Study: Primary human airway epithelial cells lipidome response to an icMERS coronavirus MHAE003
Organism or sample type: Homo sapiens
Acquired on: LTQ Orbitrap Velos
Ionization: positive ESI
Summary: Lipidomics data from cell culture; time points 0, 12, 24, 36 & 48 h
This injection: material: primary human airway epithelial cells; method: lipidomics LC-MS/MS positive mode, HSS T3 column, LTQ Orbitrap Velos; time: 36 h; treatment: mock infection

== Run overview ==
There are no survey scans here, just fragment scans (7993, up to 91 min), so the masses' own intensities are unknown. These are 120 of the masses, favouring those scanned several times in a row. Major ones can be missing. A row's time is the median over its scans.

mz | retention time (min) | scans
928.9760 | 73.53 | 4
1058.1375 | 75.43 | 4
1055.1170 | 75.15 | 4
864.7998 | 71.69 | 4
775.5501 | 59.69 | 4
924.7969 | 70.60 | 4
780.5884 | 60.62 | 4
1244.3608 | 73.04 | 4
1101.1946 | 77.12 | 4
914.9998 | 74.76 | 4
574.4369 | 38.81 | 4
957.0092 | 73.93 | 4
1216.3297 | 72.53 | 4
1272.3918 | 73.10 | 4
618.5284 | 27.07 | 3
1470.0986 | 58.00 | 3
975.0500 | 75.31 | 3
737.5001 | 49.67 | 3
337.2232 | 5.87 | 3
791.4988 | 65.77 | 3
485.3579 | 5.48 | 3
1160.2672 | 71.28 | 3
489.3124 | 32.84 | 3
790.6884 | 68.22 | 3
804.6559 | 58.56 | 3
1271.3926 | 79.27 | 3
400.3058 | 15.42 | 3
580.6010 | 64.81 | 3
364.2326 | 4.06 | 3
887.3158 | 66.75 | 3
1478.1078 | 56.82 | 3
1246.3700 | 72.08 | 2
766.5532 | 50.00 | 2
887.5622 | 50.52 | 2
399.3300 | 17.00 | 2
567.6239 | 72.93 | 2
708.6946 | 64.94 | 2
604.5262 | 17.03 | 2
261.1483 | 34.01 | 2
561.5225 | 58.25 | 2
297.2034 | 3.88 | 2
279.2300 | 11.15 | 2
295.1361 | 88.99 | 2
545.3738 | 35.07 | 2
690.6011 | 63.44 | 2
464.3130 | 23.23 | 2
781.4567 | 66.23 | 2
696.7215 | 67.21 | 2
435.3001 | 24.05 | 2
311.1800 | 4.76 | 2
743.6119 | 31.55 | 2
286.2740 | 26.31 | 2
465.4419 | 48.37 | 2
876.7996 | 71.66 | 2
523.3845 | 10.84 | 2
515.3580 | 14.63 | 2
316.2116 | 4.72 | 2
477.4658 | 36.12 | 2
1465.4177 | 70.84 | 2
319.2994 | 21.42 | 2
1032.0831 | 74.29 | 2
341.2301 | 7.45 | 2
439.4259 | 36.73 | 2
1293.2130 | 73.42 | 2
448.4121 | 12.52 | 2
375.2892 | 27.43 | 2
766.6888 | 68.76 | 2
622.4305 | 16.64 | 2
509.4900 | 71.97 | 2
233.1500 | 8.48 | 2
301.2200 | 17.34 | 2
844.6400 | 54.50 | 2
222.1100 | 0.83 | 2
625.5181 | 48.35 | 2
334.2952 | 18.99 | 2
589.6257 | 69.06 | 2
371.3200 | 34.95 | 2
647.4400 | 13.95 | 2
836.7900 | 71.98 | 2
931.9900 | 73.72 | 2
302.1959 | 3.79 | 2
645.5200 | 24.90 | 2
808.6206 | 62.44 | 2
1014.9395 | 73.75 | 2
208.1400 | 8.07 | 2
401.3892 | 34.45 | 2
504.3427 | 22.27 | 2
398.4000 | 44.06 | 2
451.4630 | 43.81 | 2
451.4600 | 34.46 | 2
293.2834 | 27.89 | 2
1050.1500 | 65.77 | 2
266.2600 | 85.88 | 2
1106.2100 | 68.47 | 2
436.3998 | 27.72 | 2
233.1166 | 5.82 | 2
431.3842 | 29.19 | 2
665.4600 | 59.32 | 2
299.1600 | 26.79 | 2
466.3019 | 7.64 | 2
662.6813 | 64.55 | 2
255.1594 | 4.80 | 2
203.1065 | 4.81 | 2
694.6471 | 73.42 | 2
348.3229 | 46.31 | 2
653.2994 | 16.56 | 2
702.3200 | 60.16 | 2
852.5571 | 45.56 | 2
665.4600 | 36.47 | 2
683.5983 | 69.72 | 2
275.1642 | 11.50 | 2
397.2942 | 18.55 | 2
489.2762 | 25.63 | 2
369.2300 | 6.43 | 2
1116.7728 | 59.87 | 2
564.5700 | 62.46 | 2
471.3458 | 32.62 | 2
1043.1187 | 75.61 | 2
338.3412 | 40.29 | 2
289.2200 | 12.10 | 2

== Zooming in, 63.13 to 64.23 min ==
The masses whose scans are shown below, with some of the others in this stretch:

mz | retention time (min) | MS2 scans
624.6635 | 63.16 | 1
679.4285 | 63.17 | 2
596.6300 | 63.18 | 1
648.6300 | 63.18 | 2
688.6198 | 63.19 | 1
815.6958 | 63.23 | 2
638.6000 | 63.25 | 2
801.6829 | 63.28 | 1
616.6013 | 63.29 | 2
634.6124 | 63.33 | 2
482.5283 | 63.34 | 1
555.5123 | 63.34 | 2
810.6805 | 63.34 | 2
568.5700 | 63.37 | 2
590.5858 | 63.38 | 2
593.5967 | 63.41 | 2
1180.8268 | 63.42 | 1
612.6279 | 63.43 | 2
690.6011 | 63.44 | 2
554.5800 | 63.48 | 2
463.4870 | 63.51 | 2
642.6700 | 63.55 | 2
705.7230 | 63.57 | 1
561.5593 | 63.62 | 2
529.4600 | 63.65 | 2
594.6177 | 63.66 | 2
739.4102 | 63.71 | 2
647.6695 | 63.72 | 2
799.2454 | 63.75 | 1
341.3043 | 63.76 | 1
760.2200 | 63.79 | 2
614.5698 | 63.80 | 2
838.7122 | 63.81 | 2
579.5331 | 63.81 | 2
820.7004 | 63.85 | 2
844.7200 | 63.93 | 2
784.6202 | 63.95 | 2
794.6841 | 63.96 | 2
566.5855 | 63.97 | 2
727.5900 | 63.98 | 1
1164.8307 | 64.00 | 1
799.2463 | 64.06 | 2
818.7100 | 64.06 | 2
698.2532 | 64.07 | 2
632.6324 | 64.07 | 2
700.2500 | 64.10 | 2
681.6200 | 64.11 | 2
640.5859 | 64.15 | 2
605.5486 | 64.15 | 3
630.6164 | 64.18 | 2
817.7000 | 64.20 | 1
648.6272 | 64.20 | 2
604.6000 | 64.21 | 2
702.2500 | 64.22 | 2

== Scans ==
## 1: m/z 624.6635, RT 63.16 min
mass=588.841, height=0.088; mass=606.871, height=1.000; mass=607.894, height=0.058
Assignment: Likely inorganic or metal-containing ion. A better scan would help confirm this. Estimated probability 0.78.

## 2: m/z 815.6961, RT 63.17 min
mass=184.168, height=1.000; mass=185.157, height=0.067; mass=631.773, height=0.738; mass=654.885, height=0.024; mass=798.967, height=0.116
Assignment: Tentative composition C47H96N2O6P+. A better scan would help confirm this. Some main peaks are unassigned, so the spectrum may be mixed.

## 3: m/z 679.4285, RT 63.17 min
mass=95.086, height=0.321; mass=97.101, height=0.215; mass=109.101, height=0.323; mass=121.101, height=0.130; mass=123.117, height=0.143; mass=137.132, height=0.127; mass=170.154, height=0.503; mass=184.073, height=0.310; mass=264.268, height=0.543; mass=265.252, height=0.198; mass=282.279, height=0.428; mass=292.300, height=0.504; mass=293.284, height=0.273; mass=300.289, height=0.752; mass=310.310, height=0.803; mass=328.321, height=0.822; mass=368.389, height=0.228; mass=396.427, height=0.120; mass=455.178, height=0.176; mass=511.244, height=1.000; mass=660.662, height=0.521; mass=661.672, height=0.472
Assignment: Small ions: 123.117 C9H15+, 109.101 C8H13+, 97.101 C7H13+, 95.086 C7H11+.

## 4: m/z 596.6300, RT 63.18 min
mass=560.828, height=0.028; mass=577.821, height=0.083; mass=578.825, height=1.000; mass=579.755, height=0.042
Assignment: Likely inorganic or metal-containing ion. A better scan would help confirm this. Estimated probability 0.78.

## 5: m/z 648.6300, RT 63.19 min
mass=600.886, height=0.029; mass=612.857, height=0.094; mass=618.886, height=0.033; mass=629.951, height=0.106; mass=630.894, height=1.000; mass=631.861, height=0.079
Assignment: Composition C42H82NO3+; not identified further. A better scan would help confirm this.

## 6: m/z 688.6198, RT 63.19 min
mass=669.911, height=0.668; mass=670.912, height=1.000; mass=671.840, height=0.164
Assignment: Likely inorganic or metal-containing ion. A better scan would help confirm this. Estimated probability 0.78.

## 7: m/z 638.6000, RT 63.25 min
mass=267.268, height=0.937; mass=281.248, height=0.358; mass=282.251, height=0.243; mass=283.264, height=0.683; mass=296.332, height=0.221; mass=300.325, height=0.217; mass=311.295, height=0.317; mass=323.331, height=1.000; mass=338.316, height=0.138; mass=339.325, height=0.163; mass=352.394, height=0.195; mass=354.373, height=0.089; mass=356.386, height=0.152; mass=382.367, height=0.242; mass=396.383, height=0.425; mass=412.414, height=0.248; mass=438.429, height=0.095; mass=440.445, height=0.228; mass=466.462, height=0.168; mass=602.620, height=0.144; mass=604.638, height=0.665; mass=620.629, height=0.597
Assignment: No confident match or formula.

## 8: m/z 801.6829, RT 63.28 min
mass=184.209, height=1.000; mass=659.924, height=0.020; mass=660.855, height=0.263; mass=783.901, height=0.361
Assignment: Tentative composition C46H94N2O6P+. Some main peaks are unassigned, so the spectrum may be mixed.

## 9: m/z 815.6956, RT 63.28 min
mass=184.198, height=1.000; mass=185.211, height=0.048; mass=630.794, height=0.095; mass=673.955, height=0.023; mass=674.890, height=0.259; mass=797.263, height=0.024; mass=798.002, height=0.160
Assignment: Tentative composition C47H96N2O6P+. A better scan would help confirm this. Some main peaks are unassigned, so the spectrum may be mixed.

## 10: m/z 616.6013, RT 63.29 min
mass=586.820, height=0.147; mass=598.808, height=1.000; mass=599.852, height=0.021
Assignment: Composition C41H78NO2+; not identified further. A better scan would help confirm this. Some main peaks are unassigned, so the spectrum may be mixed.

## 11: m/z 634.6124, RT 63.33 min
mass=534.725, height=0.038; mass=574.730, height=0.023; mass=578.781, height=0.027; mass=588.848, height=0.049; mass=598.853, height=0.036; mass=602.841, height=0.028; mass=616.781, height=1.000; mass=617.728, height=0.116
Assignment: Composition C41H80NO3+; not identified further. A better scan would help confirm this.

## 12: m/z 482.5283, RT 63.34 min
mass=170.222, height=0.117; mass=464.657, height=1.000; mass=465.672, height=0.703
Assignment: Composition C32H68NO+; not identified further. A better scan would help confirm this.

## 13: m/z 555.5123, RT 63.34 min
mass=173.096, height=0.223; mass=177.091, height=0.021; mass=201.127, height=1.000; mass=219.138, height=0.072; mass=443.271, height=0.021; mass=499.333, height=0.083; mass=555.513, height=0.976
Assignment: Formula candidates: C38H67O2+ 0.83. Assuming C38H67O2+: assigned ions: 219.138 C14H19O2+, 201.127 C14H17O+, 173.096 C12H13O+.

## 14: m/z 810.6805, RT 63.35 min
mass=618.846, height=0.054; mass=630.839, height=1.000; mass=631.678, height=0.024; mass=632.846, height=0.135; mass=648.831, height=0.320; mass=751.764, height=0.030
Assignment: Composition C48H92NO8+; not identified further. A better scan would help confirm this. Some main peaks are unassigned, so the spectrum may be mixed.

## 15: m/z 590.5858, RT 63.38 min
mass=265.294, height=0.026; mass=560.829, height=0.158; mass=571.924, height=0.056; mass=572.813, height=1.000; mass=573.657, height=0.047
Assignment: Composition C39H76NO2+; not identified further. A better scan would help confirm this. Some main peaks are unassigned, so the spectrum may be mixed.

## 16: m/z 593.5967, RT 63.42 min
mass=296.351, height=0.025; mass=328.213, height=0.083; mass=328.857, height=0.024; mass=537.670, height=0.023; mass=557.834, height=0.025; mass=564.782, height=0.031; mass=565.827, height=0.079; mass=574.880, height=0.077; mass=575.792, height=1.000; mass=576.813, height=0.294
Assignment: Composition C38H77N2O2+; not identified further. A better scan would help confirm this.

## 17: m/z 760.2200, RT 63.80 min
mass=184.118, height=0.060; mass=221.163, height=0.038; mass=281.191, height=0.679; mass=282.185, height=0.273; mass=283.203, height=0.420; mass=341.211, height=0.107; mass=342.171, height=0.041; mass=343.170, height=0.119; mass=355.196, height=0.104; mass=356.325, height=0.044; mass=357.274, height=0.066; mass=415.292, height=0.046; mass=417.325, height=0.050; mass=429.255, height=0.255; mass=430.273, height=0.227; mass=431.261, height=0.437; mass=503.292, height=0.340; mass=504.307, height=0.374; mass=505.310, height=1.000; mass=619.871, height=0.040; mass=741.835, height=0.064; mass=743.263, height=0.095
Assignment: Likely siloxane background ion. A better scan would help confirm this. Estimated probability 0.93.

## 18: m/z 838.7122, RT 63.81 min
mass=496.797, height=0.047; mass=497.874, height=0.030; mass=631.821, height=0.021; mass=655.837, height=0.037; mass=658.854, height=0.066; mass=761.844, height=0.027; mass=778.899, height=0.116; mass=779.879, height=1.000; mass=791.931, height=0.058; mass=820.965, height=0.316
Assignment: Tentative composition C50H96NO8+. This ion alone may not settle the call. Some main peaks are unassigned, so the spectrum may be mixed.

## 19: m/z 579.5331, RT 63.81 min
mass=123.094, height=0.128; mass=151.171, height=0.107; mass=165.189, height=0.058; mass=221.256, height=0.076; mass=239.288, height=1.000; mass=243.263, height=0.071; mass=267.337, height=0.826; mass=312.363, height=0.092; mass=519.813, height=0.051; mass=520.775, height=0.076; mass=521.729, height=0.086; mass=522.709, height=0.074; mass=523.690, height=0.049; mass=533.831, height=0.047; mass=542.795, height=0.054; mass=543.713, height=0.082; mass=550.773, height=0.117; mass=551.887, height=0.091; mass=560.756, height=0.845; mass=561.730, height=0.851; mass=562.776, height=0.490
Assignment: Composition C37H71O4+; not identified further. A better scan would help confirm this.

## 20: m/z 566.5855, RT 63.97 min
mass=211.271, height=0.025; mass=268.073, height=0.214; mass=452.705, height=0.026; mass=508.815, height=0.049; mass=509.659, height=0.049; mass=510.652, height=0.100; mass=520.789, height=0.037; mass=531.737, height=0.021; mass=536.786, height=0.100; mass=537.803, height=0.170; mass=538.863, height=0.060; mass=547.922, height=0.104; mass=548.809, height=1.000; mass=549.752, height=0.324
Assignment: Composition C37H76NO2+; not identified further. A better scan would help confirm this.

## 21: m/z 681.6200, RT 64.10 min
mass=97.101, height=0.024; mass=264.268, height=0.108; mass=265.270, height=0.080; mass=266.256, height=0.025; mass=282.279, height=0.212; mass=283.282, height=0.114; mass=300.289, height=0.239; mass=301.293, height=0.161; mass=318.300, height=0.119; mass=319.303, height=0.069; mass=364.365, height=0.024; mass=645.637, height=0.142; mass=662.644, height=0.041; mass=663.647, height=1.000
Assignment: Likely inorganic or metal-containing ion. A better scan would help confirm this. Estimated probability 0.78.

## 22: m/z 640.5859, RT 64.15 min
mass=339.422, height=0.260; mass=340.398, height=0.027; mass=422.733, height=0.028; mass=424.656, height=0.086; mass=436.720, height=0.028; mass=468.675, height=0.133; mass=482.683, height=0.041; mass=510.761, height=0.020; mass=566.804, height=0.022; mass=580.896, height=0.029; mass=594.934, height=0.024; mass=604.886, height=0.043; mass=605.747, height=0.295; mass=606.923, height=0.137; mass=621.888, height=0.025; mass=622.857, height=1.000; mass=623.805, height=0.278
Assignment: Tentative composition C39H78NO5+. Some main peaks are unassigned, so the spectrum may be mixed.

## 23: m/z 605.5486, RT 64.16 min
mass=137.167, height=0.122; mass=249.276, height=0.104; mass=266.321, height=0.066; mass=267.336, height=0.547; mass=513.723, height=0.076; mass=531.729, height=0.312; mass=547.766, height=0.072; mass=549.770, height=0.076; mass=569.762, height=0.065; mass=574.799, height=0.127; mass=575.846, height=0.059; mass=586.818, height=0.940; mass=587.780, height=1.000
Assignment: Composition C39H73O4+; not identified further. A better scan would help confirm this.

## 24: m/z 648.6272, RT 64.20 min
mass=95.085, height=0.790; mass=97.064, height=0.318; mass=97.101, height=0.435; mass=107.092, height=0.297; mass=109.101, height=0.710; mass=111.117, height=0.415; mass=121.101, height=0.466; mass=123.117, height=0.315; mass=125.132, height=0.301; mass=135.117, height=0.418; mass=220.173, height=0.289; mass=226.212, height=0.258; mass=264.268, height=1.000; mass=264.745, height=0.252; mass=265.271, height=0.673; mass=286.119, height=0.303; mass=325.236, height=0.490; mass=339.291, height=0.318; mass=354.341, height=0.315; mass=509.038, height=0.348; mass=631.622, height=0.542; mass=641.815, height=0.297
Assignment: Tentative composition C42H82NO3+. Estimated probability 0.83.
Peaks:
95.085 C7H11+
97.064 C6H9O+
97.101 C7H13+
109.101 C8H13+
111.117 C8H15+
121.101 C9H13+
123.117 C9H15+
125.132 C9H17+
135.117 C10H15+
264.268 C18H34N+
339.291 C21H39O3+

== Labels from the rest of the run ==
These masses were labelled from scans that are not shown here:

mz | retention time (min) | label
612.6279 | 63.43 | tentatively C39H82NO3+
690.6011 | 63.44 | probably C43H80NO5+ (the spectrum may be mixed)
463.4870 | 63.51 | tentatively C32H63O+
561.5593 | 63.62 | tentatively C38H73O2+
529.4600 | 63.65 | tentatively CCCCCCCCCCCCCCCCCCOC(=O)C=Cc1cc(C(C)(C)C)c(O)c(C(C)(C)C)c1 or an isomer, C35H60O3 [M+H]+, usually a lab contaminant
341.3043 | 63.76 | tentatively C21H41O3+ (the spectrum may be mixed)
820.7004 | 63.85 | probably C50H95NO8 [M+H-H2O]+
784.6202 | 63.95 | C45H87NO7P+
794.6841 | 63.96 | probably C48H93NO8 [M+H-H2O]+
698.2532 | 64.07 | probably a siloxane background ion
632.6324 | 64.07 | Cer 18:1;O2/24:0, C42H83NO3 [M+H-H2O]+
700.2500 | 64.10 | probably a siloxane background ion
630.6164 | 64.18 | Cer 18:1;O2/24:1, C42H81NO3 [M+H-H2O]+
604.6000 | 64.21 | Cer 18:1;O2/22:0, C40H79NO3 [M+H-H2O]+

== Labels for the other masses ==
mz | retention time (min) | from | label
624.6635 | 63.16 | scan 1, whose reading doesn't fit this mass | unknown
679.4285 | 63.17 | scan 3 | unknown
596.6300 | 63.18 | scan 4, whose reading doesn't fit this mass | unknown
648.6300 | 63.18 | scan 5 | probably C42H82NO3+
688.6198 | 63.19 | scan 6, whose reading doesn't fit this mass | unknown
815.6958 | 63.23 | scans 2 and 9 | tentatively C47H96N2O6P+ (the spectrum may be mixed)
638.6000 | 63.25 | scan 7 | unknown
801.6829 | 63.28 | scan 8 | tentatively C46H94N2O6P+ (the spectrum may be mixed)
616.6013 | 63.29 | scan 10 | probably C41H78NO2+ (the spectrum may be mixed)
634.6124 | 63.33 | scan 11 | probably C41H80NO3+
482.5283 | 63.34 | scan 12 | probably C32H68NO+
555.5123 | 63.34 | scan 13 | unknown
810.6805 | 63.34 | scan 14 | probably C48H92NO8+ (the spectrum may be mixed)
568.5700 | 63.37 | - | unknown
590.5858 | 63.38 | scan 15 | probably C39H76NO2+ (the spectrum may be mixed)
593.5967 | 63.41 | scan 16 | probably C38H77N2O2+
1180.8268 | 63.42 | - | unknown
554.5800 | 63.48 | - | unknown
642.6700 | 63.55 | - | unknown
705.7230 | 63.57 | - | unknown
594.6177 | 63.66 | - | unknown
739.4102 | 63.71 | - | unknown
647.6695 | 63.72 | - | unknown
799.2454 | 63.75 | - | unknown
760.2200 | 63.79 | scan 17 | probably a siloxane background ion
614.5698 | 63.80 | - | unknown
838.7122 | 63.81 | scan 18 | tentatively C50H96NO8+ (the spectrum may be mixed)
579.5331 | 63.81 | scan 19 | probably C37H71O4+
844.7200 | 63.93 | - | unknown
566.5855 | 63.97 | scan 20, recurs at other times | probably C37H76NO2+ (perhaps background, or a peak's tail)
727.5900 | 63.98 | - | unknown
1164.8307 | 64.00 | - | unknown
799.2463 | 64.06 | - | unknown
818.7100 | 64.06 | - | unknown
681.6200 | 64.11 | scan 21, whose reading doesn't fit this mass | unknown
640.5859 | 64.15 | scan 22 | tentatively C39H78NO5+ (the spectrum may be mixed)
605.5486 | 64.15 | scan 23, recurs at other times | probably C39H73O4+ (perhaps background, or a peak's tail)
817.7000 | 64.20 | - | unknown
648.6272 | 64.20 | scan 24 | tentatively C42H82NO3+
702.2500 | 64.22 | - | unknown